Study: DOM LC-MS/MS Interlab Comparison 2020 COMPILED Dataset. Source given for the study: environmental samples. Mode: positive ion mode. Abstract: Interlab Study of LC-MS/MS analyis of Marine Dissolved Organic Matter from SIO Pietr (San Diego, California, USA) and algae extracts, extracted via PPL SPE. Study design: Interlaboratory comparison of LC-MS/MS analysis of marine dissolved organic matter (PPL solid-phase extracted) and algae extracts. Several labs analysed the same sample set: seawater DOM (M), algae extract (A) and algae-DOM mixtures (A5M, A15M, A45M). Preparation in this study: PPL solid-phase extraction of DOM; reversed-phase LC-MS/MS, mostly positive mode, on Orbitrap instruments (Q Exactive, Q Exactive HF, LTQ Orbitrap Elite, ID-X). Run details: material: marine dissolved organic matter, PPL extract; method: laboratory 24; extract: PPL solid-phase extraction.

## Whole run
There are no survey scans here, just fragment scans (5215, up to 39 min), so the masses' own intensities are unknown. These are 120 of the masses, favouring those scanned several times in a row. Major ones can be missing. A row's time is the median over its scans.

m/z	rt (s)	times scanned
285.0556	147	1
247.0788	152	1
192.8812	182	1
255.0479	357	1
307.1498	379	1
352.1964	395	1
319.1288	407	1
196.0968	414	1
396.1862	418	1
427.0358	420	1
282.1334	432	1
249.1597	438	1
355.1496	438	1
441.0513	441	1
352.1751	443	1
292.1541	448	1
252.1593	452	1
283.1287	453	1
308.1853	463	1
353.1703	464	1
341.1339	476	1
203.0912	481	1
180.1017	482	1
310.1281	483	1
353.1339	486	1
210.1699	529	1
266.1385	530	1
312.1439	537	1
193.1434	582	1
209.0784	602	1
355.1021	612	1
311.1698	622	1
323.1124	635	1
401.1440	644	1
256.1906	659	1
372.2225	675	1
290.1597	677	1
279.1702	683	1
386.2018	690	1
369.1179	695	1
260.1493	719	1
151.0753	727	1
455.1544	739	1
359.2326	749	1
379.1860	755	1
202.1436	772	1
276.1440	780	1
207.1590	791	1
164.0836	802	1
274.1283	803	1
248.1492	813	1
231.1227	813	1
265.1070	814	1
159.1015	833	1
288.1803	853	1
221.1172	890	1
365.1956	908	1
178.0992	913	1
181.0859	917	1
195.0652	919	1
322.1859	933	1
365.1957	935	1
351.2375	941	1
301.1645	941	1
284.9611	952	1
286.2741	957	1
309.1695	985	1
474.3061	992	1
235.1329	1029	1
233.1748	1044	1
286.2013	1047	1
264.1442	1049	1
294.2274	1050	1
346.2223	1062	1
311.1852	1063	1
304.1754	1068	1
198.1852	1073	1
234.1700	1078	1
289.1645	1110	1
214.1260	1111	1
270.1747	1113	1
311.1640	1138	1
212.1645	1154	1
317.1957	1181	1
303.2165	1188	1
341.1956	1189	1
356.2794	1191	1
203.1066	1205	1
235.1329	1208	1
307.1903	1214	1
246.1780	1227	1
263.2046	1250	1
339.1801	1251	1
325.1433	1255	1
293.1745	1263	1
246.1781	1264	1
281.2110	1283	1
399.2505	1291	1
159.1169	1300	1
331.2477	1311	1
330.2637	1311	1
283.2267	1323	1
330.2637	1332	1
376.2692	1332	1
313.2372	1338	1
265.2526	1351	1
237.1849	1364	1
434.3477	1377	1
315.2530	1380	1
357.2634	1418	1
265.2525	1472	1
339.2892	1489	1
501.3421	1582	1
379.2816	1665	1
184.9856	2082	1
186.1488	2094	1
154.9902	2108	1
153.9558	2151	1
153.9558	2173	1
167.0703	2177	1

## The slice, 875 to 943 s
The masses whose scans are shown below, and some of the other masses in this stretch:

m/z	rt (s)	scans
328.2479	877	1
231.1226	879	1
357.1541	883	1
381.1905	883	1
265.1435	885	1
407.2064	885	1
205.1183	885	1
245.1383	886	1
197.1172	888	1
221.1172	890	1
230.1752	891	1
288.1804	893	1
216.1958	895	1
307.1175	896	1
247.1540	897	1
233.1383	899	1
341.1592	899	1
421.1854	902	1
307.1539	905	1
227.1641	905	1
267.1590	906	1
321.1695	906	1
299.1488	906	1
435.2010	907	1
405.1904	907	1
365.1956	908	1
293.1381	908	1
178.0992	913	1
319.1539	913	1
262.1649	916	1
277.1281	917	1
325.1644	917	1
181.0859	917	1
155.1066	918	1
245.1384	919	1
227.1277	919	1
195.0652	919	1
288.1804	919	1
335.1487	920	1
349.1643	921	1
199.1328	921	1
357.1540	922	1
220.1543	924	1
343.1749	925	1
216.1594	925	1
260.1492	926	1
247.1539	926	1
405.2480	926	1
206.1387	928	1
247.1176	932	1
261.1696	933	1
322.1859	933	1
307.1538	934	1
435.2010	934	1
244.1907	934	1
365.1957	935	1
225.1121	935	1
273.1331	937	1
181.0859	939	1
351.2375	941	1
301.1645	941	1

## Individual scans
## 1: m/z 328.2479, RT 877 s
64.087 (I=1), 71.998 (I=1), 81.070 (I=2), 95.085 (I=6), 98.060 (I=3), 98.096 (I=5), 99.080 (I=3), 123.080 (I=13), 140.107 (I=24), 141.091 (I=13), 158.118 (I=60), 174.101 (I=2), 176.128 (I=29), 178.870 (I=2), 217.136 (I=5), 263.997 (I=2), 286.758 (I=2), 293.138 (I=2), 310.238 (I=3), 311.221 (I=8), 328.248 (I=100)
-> Likely CC(C)CC1NC(=O)CCCCCCCC(C)OC(=O)CC1O or a close isomer (C18H33NO4, [M+H]+).
Possible structures for C18H33NO4 [M+H]+ (probability):
- CC(C)CC1NC(=O)CCCCCCCC(C)OC(=O)CC1O, p=15%
- something else, p=85%
Peak formulas, by exact mass:
- 328.248 C18H34NO4+ (precursor)
- 310.238 C18H32NO3+ loss of H2O
- 176.128 C8H18NO3+ loss of C10H16O
- 158.118 C8H16NO2+ loss of C10H18O2
- 141.091 C8H13O2+ loss of C10H21NO2
- 140.107 C8H14NO+ loss of C10H20O3
- 123.080 C8H11O+
- 99.080 C6H11O+
- 98.096 C6H12N+
- 98.060 C5H8NO+
- 95.085 C7H11+

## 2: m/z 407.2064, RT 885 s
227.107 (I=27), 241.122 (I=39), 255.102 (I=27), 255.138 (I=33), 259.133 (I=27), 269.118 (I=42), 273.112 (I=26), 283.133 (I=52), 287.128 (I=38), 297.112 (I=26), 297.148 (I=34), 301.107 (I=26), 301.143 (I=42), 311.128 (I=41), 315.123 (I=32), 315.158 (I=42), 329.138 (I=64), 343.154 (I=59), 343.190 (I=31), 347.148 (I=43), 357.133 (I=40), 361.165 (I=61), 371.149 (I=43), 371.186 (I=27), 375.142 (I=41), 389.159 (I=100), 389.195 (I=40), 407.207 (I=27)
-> Ion C22H31O7+, likely [M+H]+ of C22H30O7; structure open.
Peak formulas, by exact mass:
- 407.207 C22H31O7+ (precursor)
- 389.195 C22H29O6+ loss of H2O
- 371.186 C22H27O5+ loss of 2 H2O
- 361.165 C20H25O6+ loss of C2H6O
- 347.148 C19H23O6+ loss of C3H8O
- 343.190 C21H27O4+ loss of CH2O2 + H2O
- 343.154 C20H23O5+
- 329.138 C19H21O5+
- 311.128 C19H19O4+
- 301.143 C18H21O4+ loss of C4H10O3
- 297.148 C19H21O3+
- 287.128 C17H19O4+ loss of C5H12O3
- 273.112 C16H17O4+ loss of C6H14O3
- 259.133 C16H19O3+ loss of C6H12O4
- 255.138 C17H19O2+ loss of C5H12O5
- 241.122 C16H17O2+ loss of C6H14O5
- 227.107 C15H15O2+ loss of C7H16O5

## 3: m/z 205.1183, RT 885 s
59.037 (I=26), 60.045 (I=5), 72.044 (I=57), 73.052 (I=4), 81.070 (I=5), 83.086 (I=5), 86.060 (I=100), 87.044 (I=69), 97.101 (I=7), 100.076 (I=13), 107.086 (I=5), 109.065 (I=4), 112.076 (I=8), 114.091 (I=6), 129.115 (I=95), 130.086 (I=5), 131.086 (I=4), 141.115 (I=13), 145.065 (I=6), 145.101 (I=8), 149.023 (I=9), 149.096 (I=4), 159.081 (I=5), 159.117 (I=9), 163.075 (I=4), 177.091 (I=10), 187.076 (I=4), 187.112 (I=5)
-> Ion C8H17N2O4+, likely [M+H]+ of C8H16N2O4; structure open.
Possible structures for C8H16N2O4 [M+H]+ (probability):
- (8-amino-8-oxooctyl) nitrate, NC(=O)CCCCCCCO[N+](=O)[O-], p=37%
- something else, p=63%
Peak formulas, by exact mass:
- 130.086 C6H12NO2+ loss of C2H5NO2
- 114.091 C6H12NO+ loss of C2H5NO3
- 112.076 C6H10NO+ loss of C2H7NO3
- 109.065 C7H9O+
- 100.076 C5H10NO+ loss of C3H7NO3
- 97.101 C7H13+ loss of CH4N2O4
- 87.044 C4H7O2+ loss of C4H10N2O2
- 86.060 C4H8NO+ loss of C4H9NO3
- 83.086 C6H11+ loss of C2H6N2O4
- 81.070 C6H9+ loss of C2H8N2O4
- 72.044 C3H6NO+ loss of C5H11NO3
- 60.045 C2H6NO+ loss of C6H11NO3

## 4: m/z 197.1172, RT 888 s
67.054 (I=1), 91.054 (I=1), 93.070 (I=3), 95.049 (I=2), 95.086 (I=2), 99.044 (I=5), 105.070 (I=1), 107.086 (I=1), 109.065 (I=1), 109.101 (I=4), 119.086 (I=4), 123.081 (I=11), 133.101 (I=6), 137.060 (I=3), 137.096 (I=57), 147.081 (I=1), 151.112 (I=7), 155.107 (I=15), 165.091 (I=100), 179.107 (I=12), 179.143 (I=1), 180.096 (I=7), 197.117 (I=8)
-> Level 3: related to the [M+H-H2O]+ ion of Vanylglycol, COc1cc(C(O)CO)ccc1O, with +C2H6 (+30.0470 Da). 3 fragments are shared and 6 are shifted. That gives C11H17O3+. The formula is firmer than the structure.
Peak formulas, by exact mass:
- 197.117 C11H17O3+ (precursor)
- 179.107 C11H15O2+ loss of H2O
- 165.091 C10H13O2+ loss of CH4O
- 155.107 C9H15O2+ loss of C2H2O
- 151.112 C10H15O+ loss of CH2O2
- 137.096 C9H13O+ loss of C2H4O2
- 137.060 C8H9O2+ loss of C3H8O
- 123.081 C8H11O+ loss of C3H6O2
- 109.101 C8H13+ loss of C3H4O3
- 95.049 C6H7O+ loss of C5H10O2
- 91.054 C7H7+ loss of C4H10O3

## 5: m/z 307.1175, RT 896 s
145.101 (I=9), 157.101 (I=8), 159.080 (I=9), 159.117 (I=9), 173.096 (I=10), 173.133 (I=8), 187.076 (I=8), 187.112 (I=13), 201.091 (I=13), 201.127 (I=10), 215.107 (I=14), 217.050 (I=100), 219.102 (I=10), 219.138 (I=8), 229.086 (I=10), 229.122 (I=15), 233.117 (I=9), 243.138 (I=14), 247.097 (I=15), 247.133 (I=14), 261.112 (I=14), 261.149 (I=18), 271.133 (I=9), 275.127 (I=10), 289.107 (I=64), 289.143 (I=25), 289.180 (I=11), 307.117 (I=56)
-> Ion formula C16H19O6+; adduct and structure open.
Peak formulas, by exact mass:
- 307.117 C16H19O6+ (precursor)
- 289.107 C16H17O5+ loss of H2O
- 261.112 C15H17O4+ loss of CH2O2
- 247.097 C14H15O4+ loss of C2H4O2
- 233.117 C14H17O3+ loss of C2H2O3
- 229.122 C15H17O2+ loss of CH2O4
- 229.086 C14H13O3+ loss of C2H6O3
- 219.138 C14H19O2+ loss of C2O4
- 219.102 C13H15O3+ loss of C3H4O3
- 217.050 C12H9O4+ loss of C4H10O2
- 215.107 C14H15O2+ loss of C2H4O4
- 201.127 C14H17O+ loss of C2H2O5
- 201.091 C13H13O2+ loss of C3H6O4
- 187.112 C13H15O+ loss of C3H4O5
- 187.076 C12H11O2+ loss of C4H8O4
- 173.133 C13H17+ loss of C3H2O6
- 173.096 C12H13O+ loss of C4H6O5
- 159.117 C12H15+ loss of C4H4O6
- 159.080 C11H11O+ loss of C5H8O5
- 157.101 C12H13+ loss of C4H6O6
- 145.101 C11H13+ loss of C5H6O6

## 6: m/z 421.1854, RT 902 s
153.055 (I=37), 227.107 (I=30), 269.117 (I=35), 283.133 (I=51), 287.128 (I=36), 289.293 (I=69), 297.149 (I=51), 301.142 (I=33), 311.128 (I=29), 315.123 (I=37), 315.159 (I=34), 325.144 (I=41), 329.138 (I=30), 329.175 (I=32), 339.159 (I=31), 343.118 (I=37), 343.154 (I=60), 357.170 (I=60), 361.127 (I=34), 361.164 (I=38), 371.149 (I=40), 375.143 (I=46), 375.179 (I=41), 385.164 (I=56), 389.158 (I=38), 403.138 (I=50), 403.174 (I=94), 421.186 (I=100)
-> Ion C22H29O8+, likely [M+H]+ of C22H28O8; structure open.
Peak formulas, by exact mass:
- 421.186 C22H29O8+ (precursor)
- 403.174 C22H27O7+ loss of H2O
- 385.164 C22H25O6+ loss of 2 H2O
- 371.149 C21H23O6+
- 357.170 C21H25O5+ loss of CH2O2 + H2O
- 343.154 C20H23O5+ loss of C2H6O3
- 343.118 C19H19O6+
- 339.159 C21H23O4+
- 329.175 C20H25O4+ loss of C2H4O4
- 329.138 C19H21O5+ loss of C3H8O3
- 325.144 C20H21O4+
- 315.159 C19H23O4+ loss of C3H6O4
- 315.123 C18H19O5+ loss of C4H10O3
- 311.128 C19H19O4+
- 297.149 C19H21O3+ loss of C3H8O5
- 287.128 C17H19O4+ loss of C5H10O4
- 283.133 C18H19O3+ loss of C4H10O5
- 269.117 C17H17O3+ loss of C5H12O5
- 227.107 C15H15O2+ loss of C7H14O6
- 153.055 C8H9O3+

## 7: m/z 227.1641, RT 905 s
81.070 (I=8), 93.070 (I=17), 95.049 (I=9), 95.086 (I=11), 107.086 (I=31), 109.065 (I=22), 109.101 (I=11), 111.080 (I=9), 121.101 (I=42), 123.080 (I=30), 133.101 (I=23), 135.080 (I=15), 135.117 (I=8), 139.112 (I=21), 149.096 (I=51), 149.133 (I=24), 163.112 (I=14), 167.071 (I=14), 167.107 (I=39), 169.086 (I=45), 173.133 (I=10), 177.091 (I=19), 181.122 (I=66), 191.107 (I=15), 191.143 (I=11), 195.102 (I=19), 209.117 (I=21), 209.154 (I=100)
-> Ion formula C13H23O3+; adduct and structure open.
Peak formulas, by exact mass:
- 209.154 C13H21O2+ loss of H2O
- 191.143 C13H19O+ loss of 2 H2O
- 181.122 C11H17O2+ loss of C2H6O
- 173.133 C13H17+ loss of 3 H2O
- 169.086 C9H13O3+ loss of C4H10
- 167.107 C10H15O2+ loss of C3H8O
- 163.112 C11H15O+
- 149.133 C11H17+ loss of C2H6O3
- 149.096 C10H13O+
- 139.112 C9H15O+ loss of C4H8O2
- 135.117 C10H15+ loss of C3H8O3
- 133.101 C10H13+
- 123.080 C8H11O+ loss of C5H12O2
- 121.101 C9H13+ loss of C4H10O3
- 111.080 C7H11O+ loss of C6H12O2
- 109.101 C8H13+ loss of C5H10O3
- 109.065 C7H9O+ loss of C6H14O2
- 107.086 C8H11+ loss of C5H12O3
- 95.086 C7H11+ loss of C6H12O3
- 95.049 C6H7O+ loss of C7H16O2
- 93.070 C7H9+ loss of C6H14O3
- 81.070 C6H9+ loss of C7H14O3

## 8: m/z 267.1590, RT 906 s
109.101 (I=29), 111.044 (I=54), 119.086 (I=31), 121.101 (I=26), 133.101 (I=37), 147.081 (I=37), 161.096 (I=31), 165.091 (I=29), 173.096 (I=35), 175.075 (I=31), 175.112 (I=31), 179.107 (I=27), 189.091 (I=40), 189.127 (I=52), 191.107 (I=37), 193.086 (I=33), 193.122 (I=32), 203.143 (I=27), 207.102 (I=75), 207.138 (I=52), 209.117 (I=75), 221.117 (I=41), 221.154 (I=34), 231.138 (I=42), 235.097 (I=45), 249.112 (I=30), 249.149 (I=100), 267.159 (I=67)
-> Ion formula C15H23O4+; adduct and structure open.
Peak formulas, by exact mass:
- 267.159 C15H23O4+ (precursor)
- 249.149 C15H21O3+ loss of H2O
- 231.138 C15H19O2+ loss of 2 H2O
- 221.154 C14H21O2+ loss of CH2O2
- 221.117 C13H17O3+ loss of C2H6O
- 209.117 C12H17O3+ loss of C3H6O
- 207.138 C13H19O2+ loss of C2H4O2
- 207.102 C12H15O3+ loss of C3H8O
- 203.143 C14H19O+ loss of CH2O2 + H2O
- 193.122 C12H17O2+ loss of C3H6O2
- 193.086 C11H13O3+ loss of C4H10O
- 191.107 C12H15O2+ loss of C3H8O2
- 189.127 C13H17O+ loss of C2H6O3
- 189.091 C12H13O2+
- 179.107 C11H15O2+ loss of C4H8O2
- 175.112 C12H15O+ loss of C3H8O3
- 173.096 C12H13O+
- 165.091 C10H13O2+ loss of C5H10O2
- 161.096 C11H13O+ loss of C4H10O3
- 147.081 C10H11O+ loss of C5H12O3
- 133.101 C10H13+ loss of C5H10O4
- 121.101 C9H13+ loss of C6H10O4
- 119.086 C9H11+ loss of C6H12O4
- 111.044 C6H7O2+ loss of C9H16O2
- 109.101 C8H13+ loss of C7H10O4

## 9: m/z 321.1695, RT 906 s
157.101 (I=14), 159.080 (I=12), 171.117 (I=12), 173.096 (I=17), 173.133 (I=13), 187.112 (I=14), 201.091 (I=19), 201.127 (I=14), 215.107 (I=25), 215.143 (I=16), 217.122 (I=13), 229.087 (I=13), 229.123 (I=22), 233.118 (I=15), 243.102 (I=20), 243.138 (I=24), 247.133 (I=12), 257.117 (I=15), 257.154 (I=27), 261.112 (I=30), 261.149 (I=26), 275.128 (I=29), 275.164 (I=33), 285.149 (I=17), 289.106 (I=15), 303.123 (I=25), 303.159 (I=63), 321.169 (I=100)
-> Ion C18H25O5+, likely [M+H]+ of C18H24O5; structure open.
Possible structures for C18H24O5 [M+H]+ (probability):
- CCCC1C2=C(CCC3=C(CC1CC)C(=O)OC3)C(O)OC2=O, p=15%
- CC12CC(=O)C3C(CCC(=O)C3(C)CCC(=O)O)C1CCC2=O, p=6%
- CCCC1C2=C(CCC3=C(CC1CC)C(=O)OC3O)COC2=O (in silico), p=3%
- something else, p=76%
Peak formulas, by exact mass:
- 321.169 C18H25O5+ (precursor)
- 303.159 C18H23O4+ loss of H2O
- 285.149 C18H21O3+ loss of 2 H2O
- 275.164 C17H23O3+ loss of CH2O2
- 275.128 C16H19O4+ loss of C2H6O
- 261.149 C16H21O3+ loss of C2H4O2
- 261.112 C15H17O4+ loss of C3H8O
- 257.154 C17H21O2+ loss of CH2O2 + H2O
- 257.117 C16H17O3+
- 247.133 C15H19O3+ loss of C3H6O2
- 243.138 C16H19O2+ loss of C2H6O3
- 243.102 C15H15O3+
- 233.118 C14H17O3+ loss of C4H8O2
- 229.123 C15H17O2+ loss of C3H8O3
- 217.122 C14H17O2+ loss of C4H8O3
- 215.143 C15H19O+ loss of C3H6O4
- 215.107 C14H15O2+ loss of C4H10O3
- 201.127 C14H17O+ loss of C4H8O4
- 201.091 C13H13O2+ loss of C5H12O3
- 187.112 C13H15O+ loss of C5H10O4
- 173.133 C13H17+ loss of C5H8O5
- 173.096 C12H13O+ loss of C6H12O4
- 171.117 C13H15+ loss of C5H10O5
- 159.080 C11H11O+ loss of C7H14O4
- 157.101 C12H13+ loss of C6H12O5

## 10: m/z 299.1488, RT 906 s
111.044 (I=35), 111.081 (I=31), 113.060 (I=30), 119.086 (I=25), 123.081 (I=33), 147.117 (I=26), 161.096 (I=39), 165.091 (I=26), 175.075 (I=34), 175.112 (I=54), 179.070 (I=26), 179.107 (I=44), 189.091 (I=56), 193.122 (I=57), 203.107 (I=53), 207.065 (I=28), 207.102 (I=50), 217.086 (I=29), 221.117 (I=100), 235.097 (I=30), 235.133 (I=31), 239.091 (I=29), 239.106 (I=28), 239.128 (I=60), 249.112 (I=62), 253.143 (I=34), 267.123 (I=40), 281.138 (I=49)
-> Ion C15H23O6+, likely [M+H]+ of C15H22O6; structure open.
Peak formulas, by exact mass:
- 281.138 C15H21O5+ loss of H2O
- 267.123 C14H19O5+ loss of CH4O
- 253.143 C14H21O4+ loss of CH2O2
- 249.112 C14H17O4+
- 239.128 C13H19O4+ loss of C2H4O2
- 239.091 C12H15O5+ loss of C3H8O
- 235.133 C14H19O3+ loss of CH2O2 + H2O
- 235.097 C13H15O4+
- 221.117 C13H17O3+ loss of C2H6O3
- 217.086 C13H13O3+
- 207.102 C12H15O3+ loss of C3H8O3
- 203.107 C13H15O2+
- 193.122 C12H17O2+ loss of C3H6O4
- 189.091 C12H13O2+
- 179.107 C11H15O2+ loss of C4H8O4
- 179.070 C10H11O3+ loss of C5H12O3
- 175.112 C12H15O+ loss of C3H8O5
- 165.091 C10H13O2+ loss of C5H10O4
- 161.096 C11H13O+ loss of C4H10O5
- 147.117 C11H15+ loss of C4H8O6
- 123.081 C8H11O+ loss of C7H12O5
- 119.086 C9H11+ loss of C6H12O6
- 113.060 C6H9O2+ loss of C9H14O4
- 111.081 C7H11O+ loss of C8H12O5
- 111.044 C6H7O2+ loss of C9H16O4

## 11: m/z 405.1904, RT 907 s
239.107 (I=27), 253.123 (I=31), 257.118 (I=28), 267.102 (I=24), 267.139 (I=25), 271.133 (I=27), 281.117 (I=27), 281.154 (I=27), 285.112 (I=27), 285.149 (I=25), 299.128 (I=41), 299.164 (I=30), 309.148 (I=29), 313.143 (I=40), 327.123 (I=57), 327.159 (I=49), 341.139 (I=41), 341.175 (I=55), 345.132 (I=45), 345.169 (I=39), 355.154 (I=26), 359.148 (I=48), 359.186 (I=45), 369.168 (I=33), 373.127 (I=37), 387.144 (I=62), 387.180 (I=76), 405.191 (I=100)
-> Ion C22H29O7+, likely [M+H]+ of C22H28O7; structure open.
Peak formulas, by exact mass:
- 405.191 C22H29O7+ (precursor)
- 387.180 C22H27O6+ loss of H2O
- 359.186 C21H27O5+ loss of CH2O2
- 359.148 C20H23O6+ loss of C2H6O
- 355.154 C21H23O5+
- 341.175 C21H25O4+ loss of CH2O2 + H2O
- 341.139 C20H21O5+
- 327.159 C20H23O4+ loss of C2H6O3
- 327.123 C19H19O5+
- 313.143 C19H21O4+ loss of C3H8O3
- 309.148 C20H21O3+
- 299.164 C19H23O3+ loss of C3H6O4
- 299.128 C18H19O4+ loss of C4H10O3
- 285.149 C18H21O3+ loss of C4H8O4
- 285.112 C17H17O4+ loss of C5H12O3
- 281.154 C19H21O2+ loss of C3H8O5
- 271.133 C17H19O3+ loss of C5H10O4
- 267.139 C18H19O2+ loss of C4H10O5
- 257.118 C16H17O3+ loss of C6H12O4
- 253.123 C17H17O2+ loss of C5H12O5
- 239.107 C16H15O2+ loss of C6H14O5

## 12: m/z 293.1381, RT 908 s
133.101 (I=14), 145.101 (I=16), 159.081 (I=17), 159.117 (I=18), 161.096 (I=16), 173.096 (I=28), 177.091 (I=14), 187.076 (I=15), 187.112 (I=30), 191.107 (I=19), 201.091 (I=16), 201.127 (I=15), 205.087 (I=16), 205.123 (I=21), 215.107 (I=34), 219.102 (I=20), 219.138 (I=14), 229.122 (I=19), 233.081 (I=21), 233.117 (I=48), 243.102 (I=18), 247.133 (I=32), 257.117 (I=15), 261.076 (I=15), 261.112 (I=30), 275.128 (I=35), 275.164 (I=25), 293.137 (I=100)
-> Ion formula C16H21O5+; adduct and structure open.
Peak formulas, by exact mass:
- 293.137 C16H21O5+ (precursor)
- 275.128 C16H19O4+ loss of H2O
- 261.112 C15H17O4+ loss of CH4O
- 257.117 C16H17O3+ loss of 2 H2O
- 247.133 C15H19O3+ loss of CH2O2
- 243.102 C15H15O3+
- 233.117 C14H17O3+ loss of C2H4O2
- 233.081 C13H13O4+ loss of C3H8O
- 229.122 C15H17O2+ loss of CH2O2 + H2O
- 219.138 C14H19O2+ loss of C2H2O3
- 219.102 C13H15O3+ loss of C3H6O2
- 215.107 C14H15O2+ loss of C2H6O3
- 205.123 C13H17O2+ loss of C3H4O3
- 205.087 C12H13O3+ loss of C4H8O2
- 201.127 C14H17O+ loss of C2H4O4
- 201.091 C13H13O2+ loss of C3H8O3
- 191.107 C12H15O2+ loss of C4H6O3
- 187.112 C13H15O+ loss of C3H6O4
- 187.076 C12H11O2+ loss of C4H10O3
- 177.091 C11H13O2+ loss of C5H8O3
- 173.096 C12H13O+ loss of C4H8O4
- 161.096 C11H13O+ loss of C5H8O4
- 159.117 C12H15+ loss of C4H6O5
- 159.081 C11H11O+ loss of C5H10O4
- 145.101 C11H13+ loss of C5H8O5
- 133.101 C10H13+ loss of C6H8O5

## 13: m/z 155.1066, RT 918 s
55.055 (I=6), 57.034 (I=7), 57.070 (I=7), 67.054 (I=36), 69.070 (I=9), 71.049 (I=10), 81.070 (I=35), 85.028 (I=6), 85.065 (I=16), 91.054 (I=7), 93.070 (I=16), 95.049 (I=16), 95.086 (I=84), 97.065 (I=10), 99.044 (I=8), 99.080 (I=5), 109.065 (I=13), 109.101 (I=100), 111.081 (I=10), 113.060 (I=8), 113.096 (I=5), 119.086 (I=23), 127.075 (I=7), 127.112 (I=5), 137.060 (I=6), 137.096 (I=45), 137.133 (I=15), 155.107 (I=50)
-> Ion C9H15O2+, likely [M+H]+ of C9H14O2; structure open.
Possible structures for C9H14O2 [M+H]+ (probability):
- 5-pent-1-enyloxolan-2-one, CCCC=CC1CCC(=O)O1, p=18%
- something else, p=82%
Peak formulas, by exact mass:
- 155.107 C9H15O2+ (precursor)
- 137.096 C9H13O+ loss of H2O
- 127.112 C8H15O+ loss of CO
- 127.075 C7H11O2+ loss of C2H4
- 119.086 C9H11+ loss of 2 H2O
- 113.096 C7H13O+ loss of C2H2O
- 113.060 C6H9O2+ loss of C3H6
- 111.081 C7H11O+ loss of C2H4O
- 109.101 C8H13+ loss of CH2O2
- 109.065 C7H9O+ loss of C2H6O
- 99.080 C6H11O+ loss of C3H4O
- 99.044 C5H7O2+ loss of C4H8
- 97.065 C6H9O+ loss of C3H6O
- 95.086 C7H11+ loss of C2H4O2
- 95.049 C6H7O+ loss of C3H8O
- 93.070 C7H9+ loss of C2H6O2
- 91.054 C7H7+
- 85.065 C5H9O+ loss of C4H6O
- 85.028 C4H5O2+ loss of C5H10
- 81.070 C6H9+ loss of C3H6O2
- 71.049 C4H7O+ loss of C5H8O
- 69.070 C5H9+ loss of C4H6O2
- 67.054 C5H7+ loss of C4H8O2
- 57.070 C4H9+ loss of C5H6O2
- 57.034 C3H5O+ loss of C6H10O
- 55.055 C4H7+ loss of C5H8O2

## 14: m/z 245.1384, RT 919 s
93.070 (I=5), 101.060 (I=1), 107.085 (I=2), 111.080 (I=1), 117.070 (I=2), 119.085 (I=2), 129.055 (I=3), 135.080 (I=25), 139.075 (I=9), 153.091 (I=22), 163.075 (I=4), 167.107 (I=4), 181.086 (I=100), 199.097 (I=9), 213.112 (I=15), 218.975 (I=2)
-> Ion C12H21O5+, likely [M+H]+ of C12H20O5; structure open.
Peak formulas, by exact mass:
- 213.112 C11H17O4+ loss of CH4O
- 199.097 C10H15O4+ loss of C2H6O
- 181.086 C10H13O3+
- 153.091 C9H13O2+ loss of C3H8O3
- 139.075 C8H11O2+ loss of C4H10O3
- 135.080 C9H11O+
- 93.070 C7H9+ loss of C5H12O5

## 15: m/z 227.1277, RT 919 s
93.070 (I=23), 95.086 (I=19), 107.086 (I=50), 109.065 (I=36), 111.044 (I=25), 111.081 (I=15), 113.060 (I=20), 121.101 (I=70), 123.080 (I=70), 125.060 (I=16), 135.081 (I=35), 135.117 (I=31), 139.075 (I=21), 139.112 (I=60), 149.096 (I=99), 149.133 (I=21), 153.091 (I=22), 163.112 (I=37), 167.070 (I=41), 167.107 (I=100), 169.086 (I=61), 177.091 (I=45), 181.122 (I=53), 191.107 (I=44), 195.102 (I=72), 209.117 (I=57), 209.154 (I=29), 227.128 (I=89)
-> Ion C12H19O4+, likely [M+H]+ of C12H18O4; structure open.
Peak formulas, by exact mass:
- 227.128 C12H19O4+ (precursor)
- 209.117 C12H17O3+ loss of H2O
- 195.102 C11H15O3+ loss of CH4O
- 191.107 C12H15O2+ loss of 2 H2O
- 181.122 C11H17O2+ loss of CH2O2
- 177.091 C11H13O2+
- 169.086 C9H13O3+ loss of C3H6O
- 167.107 C10H15O2+ loss of C2H4O2
- 167.070 C9H11O3+ loss of C3H8O
- 163.112 C11H15O+ loss of CH2O2 + H2O
- 153.091 C9H13O2+ loss of C3H6O2
- 149.133 C11H17+ loss of CH2O4
- 149.096 C10H13O+ loss of C2H6O3
- 139.112 C9H15O+ loss of C3H4O3
- 139.075 C8H11O2+ loss of C4H8O2
- 135.117 C10H15+ loss of C2H4O4
- 135.081 C9H11O+ loss of C3H8O3
- 125.060 C7H9O2+ loss of C5H10O2
- 123.080 C8H11O+ loss of C4H8O3
- 121.101 C9H13+ loss of C3H6O4
- 113.060 C6H9O2+ loss of C6H10O2
- 111.081 C7H11O+ loss of C5H8O3
- 111.044 C6H7O2+ loss of C6H12O2
- 109.065 C7H9O+ loss of C5H10O3
- 107.086 C8H11+ loss of C4H8O4
- 95.086 C7H11+ loss of C5H8O4
- 93.070 C7H9+ loss of C5H10O4

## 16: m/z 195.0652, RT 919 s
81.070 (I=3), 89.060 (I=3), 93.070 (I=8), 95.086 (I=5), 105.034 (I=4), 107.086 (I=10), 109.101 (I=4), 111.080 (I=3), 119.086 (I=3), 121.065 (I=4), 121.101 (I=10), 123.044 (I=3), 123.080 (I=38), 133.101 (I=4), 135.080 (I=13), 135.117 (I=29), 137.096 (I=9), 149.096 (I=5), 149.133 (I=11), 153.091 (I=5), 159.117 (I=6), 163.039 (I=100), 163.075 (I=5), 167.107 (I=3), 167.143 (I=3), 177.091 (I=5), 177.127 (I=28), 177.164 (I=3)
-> Ion C10H11O4+, likely [M+H]+ of C10H10O4; structure open.
Possible structures for C10H10O4 [M+H]+ (probability):
- Dimethyl phthalate, COC(=O)c1ccccc1C(=O)OC, p=23%
- something else, p=77%
Peak formulas, by exact mass:
- 163.039 C9H7O3+ loss of CH4O
- 123.080 C8H11O+ loss of C2O3
- 107.086 C8H11+ loss of C2O4
- 95.086 C7H11+ loss of C3O4
- 93.070 C7H9+ loss of C3H2O4

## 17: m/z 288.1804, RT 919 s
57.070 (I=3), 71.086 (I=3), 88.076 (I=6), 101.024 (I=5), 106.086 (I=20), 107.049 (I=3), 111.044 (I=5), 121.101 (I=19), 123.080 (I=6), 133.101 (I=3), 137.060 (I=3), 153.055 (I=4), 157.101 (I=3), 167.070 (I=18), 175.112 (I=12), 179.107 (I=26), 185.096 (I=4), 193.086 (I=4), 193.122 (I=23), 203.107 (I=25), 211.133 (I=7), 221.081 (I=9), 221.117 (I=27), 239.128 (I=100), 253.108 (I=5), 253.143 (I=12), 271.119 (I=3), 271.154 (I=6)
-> Ion formula C14H26NO5+; adduct and structure open.
Peak formulas, by exact mass:
- 271.154 C14H23O5+ loss of NH3
- 253.143 C14H21O4+ loss of H2O + NH3
- 239.128 C13H19O4+
- 221.117 C13H17O3+
- 211.133 C12H19O3+ loss of C2H7NO2
- 203.107 C13H15O2+
- 193.122 C12H17O2+
- 185.096 C13H13O+
- 179.107 C11H15O2+
- 175.112 C12H15O+
- 153.055 C8H9O3+
- 123.080 C8H11O+ loss of C6H15NO4
- 121.101 C9H13+ loss of C5H13NO5
- 111.044 C6H7O2+ loss of C8H19NO3
- 101.024 C4H5O3+ loss of C10H21NO2

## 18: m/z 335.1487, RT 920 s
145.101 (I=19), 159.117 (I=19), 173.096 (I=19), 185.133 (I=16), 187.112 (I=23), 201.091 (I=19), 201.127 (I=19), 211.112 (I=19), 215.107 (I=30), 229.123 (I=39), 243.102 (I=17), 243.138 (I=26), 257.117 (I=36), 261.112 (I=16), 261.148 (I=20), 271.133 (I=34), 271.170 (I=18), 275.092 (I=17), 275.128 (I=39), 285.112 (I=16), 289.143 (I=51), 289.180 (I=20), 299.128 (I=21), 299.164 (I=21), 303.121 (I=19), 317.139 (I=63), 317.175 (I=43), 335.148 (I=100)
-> Ion formula C18H23O6+; adduct and structure open.
Peak formulas, by exact mass:
- 335.148 C18H23O6+ (precursor)
- 317.139 C18H21O5+ loss of H2O
- 299.128 C18H19O4+ loss of 2 H2O
- 289.143 C17H21O4+ loss of CH2O2
- 285.112 C17H17O4+
- 275.128 C16H19O4+ loss of C2H4O2
- 275.092 C15H15O5+ loss of C3H8O
- 271.133 C17H19O3+ loss of CH2O2 + H2O
- 261.148 C16H21O3+ loss of C2H2O3
- 261.112 C15H17O4+ loss of C3H6O2
- 257.117 C16H17O3+ loss of C2H6O3
- 243.138 C16H19O2+ loss of C2H4O4
- 243.102 C15H15O3+ loss of C3H8O3
- 229.123 C15H17O2+ loss of C3H6O4
- 215.107 C14H15O2+ loss of C4H8O4
- 211.112 C15H15O+ loss of C3H8O5
- 201.127 C14H17O+ loss of C4H6O5
- 201.091 C13H13O2+ loss of C5H10O4
- 187.112 C13H15O+ loss of C5H8O5
- 185.133 C14H17+ loss of C4H6O6
- 173.096 C12H13O+ loss of C6H10O5
- 159.117 C12H15+ loss of C6H8O6
- 145.101 C11H13+ loss of C7H10O6

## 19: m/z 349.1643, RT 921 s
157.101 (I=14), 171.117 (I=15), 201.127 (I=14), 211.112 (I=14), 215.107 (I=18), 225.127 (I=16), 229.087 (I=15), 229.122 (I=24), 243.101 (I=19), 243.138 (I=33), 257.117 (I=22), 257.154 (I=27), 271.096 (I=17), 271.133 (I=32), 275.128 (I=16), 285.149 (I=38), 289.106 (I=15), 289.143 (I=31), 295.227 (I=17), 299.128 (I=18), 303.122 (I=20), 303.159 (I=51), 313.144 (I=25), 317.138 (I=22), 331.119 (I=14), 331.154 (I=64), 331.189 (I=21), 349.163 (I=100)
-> Ion C19H25O6+, likely [M+H]+ of C19H24O6; structure open.
Peak formulas, by exact mass:
- 349.163 C19H25O6+ (precursor)
- 331.154 C19H23O5+ loss of H2O
- 317.138 C18H21O5+ loss of CH4O
- 313.144 C19H21O4+ loss of 2 H2O
- 303.159 C18H23O4+ loss of CH2O2
- 303.122 C17H19O5+ loss of C2H6O
- 299.128 C18H19O4+
- 289.143 C17H21O4+ loss of C2H4O2
- 289.106 C16H17O5+ loss of C3H8O
- 285.149 C18H21O3+ loss of CH2O2 + H2O
- 275.128 C16H19O4+ loss of C3H6O2
- 271.133 C17H19O3+ loss of C2H6O3
- 271.096 C16H15O4+
- 257.154 C17H21O2+ loss of C2H4O4
- 257.117 C16H17O3+ loss of C3H8O3
- 243.138 C16H19O2+ loss of C3H6O4
- 243.101 C15H15O3+ loss of C4H10O3
- 229.122 C15H17O2+ loss of C4H8O4
- 229.087 C14H13O3+ loss of C5H12O3
- 225.127 C16H17O+ loss of C3H8O5
- 215.107 C14H15O2+ loss of C5H10O4
- 211.112 C15H15O+ loss of C4H10O5
- 201.127 C14H17O+ loss of C5H8O5
- 171.117 C13H15+ loss of C6H10O6
- 157.101 C12H13+ loss of C7H12O6

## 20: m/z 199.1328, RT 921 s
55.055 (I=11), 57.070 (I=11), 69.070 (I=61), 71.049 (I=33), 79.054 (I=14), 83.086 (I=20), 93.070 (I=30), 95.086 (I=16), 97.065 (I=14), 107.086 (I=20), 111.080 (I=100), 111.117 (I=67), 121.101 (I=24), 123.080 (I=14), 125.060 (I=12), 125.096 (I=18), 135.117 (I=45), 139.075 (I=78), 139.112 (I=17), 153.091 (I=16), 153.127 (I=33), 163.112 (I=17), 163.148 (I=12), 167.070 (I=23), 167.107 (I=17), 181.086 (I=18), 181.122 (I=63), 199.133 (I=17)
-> Ion formula C11H19O3+; adduct and structure open.
Peak formulas, by exact mass:
- 199.133 C11H19O3+ (precursor)
- 181.122 C11H17O2+ loss of H2O
- 167.107 C10H15O2+ loss of CH4O
- 163.112 C11H15O+ loss of 2 H2O
- 153.127 C10H17O+ loss of CH2O2
- 153.091 C9H13O2+ loss of C2H6O
- 139.112 C9H15O+ loss of C2H4O2
- 139.075 C8H11O2+ loss of C3H8O
- 135.117 C10H15+ loss of CH2O2 + H2O
- 125.096 C8H13O+ loss of C3H6O2
- 125.060 C7H9O2+ loss of C4H10O
- 123.080 C8H11O+ loss of C3H8O2
- 121.101 C9H13+ loss of C2H6O3
- 111.117 C8H15+ loss of C3H4O3
- 111.080 C7H11O+ loss of C4H8O2
- 107.086 C8H11+ loss of C3H8O3
- 97.065 C6H9O+ loss of C5H10O2
- 95.086 C7H11+ loss of C4H8O3
- 93.070 C7H9+ loss of C4H10O3
- 83.086 C6H11+ loss of C5H8O3
- 79.054 C6H7+ loss of C5H12O3
- 71.049 C4H7O+ loss of C7H12O2
- 69.070 C5H9+ loss of C6H10O3
- 57.070 C4H9+ loss of C7H10O3
- 55.055 C4H7+ loss of C7H12O3

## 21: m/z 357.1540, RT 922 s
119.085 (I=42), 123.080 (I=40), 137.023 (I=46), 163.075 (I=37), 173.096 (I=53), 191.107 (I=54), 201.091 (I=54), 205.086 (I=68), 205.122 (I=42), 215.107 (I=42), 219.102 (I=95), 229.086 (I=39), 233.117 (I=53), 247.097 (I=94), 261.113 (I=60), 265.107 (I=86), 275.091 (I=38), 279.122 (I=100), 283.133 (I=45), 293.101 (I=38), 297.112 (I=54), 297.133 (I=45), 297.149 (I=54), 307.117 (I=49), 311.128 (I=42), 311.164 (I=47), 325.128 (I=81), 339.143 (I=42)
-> Ion C17H25O8+, likely [M+H]+ of C17H24O8; structure open.
Peak formulas, by exact mass:
- 325.128 C16H21O7+ loss of CH4O
- 307.117 C16H19O6+
- 297.133 C15H21O6+ loss of C2H4O2
- 293.101 C15H17O6+
- 279.122 C15H19O5+ loss of C2H6O3
- 275.091 C15H15O5+
- 265.107 C14H17O5+ loss of C3H8O3
- 261.113 C15H17O4+
- 247.097 C14H15O4+
- 233.117 C14H17O3+ loss of C3H8O5
- 229.086 C14H13O3+
- 219.102 C13H15O3+ loss of C4H10O5
- 215.107 C14H15O2+
- 205.122 C13H17O2+ loss of C4H8O6
- 205.086 C12H13O3+ loss of C5H12O5
- 191.107 C12H15O2+ loss of C5H10O6
- 173.096 C12H13O+ loss of C5H12O7
- 163.075 C10H11O2+ loss of C7H14O6
- 137.023 C7H5O3+
- 123.080 C8H11O+
- 119.085 C9H11+

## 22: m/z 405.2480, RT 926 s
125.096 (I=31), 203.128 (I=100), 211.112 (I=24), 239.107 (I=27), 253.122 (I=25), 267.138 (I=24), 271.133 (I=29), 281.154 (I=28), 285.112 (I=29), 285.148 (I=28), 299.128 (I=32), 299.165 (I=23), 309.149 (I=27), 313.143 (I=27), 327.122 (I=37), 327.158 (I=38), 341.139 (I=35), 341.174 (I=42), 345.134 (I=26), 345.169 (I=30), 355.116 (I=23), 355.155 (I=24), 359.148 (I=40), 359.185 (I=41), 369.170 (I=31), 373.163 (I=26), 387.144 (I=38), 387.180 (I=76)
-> Ion formula probably C20H37O8+. Another ion of the same compound would help confirm this. Much of the strong signal is not assigned to this ion.

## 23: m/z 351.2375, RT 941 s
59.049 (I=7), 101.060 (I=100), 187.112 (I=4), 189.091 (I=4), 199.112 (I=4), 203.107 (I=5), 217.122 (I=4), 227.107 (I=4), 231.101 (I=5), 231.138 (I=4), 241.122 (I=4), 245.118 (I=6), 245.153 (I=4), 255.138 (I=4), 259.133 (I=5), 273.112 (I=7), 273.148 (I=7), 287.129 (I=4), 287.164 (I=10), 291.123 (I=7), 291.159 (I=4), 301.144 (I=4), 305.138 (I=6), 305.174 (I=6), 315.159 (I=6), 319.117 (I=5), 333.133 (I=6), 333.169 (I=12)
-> Ion formula probably C17H35O7+.
Peak formulas, by exact mass:
- 189.091 C12H13O2+
- 101.060 C5H9O2+
- 59.049 C3H7O+

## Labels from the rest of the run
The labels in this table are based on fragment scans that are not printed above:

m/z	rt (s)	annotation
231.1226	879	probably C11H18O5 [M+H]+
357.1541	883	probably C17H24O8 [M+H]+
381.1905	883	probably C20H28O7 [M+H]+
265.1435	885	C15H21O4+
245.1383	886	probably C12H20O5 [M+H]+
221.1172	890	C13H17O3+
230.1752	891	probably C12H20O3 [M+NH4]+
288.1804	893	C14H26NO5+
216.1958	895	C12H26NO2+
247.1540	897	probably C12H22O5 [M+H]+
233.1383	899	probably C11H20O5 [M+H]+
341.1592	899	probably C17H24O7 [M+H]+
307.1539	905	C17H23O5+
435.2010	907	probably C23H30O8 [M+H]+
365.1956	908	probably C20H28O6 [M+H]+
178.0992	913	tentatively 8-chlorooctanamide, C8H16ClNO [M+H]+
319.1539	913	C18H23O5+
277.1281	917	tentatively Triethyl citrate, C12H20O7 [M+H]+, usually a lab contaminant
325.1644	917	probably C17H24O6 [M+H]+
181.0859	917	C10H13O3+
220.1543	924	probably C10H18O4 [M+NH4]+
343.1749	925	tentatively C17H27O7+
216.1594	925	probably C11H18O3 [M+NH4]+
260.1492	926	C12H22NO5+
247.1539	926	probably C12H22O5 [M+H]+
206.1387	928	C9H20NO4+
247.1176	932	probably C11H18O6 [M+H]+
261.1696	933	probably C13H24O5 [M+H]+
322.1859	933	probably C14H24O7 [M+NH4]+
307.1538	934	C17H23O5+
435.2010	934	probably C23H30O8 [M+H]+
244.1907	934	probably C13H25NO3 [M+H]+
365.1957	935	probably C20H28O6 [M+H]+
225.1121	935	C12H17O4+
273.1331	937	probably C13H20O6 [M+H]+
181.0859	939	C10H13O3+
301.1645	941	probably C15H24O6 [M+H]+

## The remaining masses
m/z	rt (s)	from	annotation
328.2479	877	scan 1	likely CC(C)CC1NC(=O)CCCCCCCC(C)OC(=O)CC1O or an isomer, C18H33NO4 [M+H]+
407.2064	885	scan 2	probably C22H30O7 [M+H]+
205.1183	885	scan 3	probably C8H16N2O4 [M+H]+
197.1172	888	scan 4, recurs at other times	C11H17O3+ (perhaps background, or a peak's tail)
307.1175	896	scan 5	C16H19O6+
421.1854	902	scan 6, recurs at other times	probably C22H28O8 [M+H]+ (perhaps background, or a peak's tail)
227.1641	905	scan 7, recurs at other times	C13H23O3+ (perhaps background, or a peak's tail)
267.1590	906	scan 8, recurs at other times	C15H23O4+ (perhaps background, or a peak's tail)
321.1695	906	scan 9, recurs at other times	probably C18H24O5 [M+H]+ (perhaps background, or a peak's tail)
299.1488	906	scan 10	probably C15H22O6 [M+H]+
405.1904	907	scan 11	probably C22H28O7 [M+H]+
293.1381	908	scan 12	C16H21O5+
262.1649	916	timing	probably [M+NH4]+ of the molecule that gives 245.1384 (C12H20O5)
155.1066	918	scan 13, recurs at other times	probably C9H14O2 [M+H]+ (perhaps background, or a peak's tail)
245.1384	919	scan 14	probably C12H20O5 [M+H]+
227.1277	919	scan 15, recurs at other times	probably C12H18O4 [M+H]+ (perhaps background, or a peak's tail)
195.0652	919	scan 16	probably C10H10O4 [M+H]+
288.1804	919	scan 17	C14H26NO5+
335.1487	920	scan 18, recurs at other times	C18H23O6+ (perhaps background, or a peak's tail)
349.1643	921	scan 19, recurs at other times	probably C19H24O6 [M+H]+ (perhaps background, or a peak's tail)
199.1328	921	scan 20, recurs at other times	C11H19O3+ (perhaps background, or a peak's tail)
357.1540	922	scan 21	probably C17H24O8 [M+H]+
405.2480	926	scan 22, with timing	probably [2M+H]+ of the molecule that gives 220.1543 (C10H18O4)
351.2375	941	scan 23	tentatively C17H35O7+

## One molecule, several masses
- At 919 s, 2 masses probably come from one molecule, C12H20O5: 245.1384 [M+H]+ and 262.1649 [M+NH4]+.
- At 924 s, 2 masses probably come from one molecule, C10H18O4: 220.1543 [M+NH4]+ and 405.2480 [2M+H]+.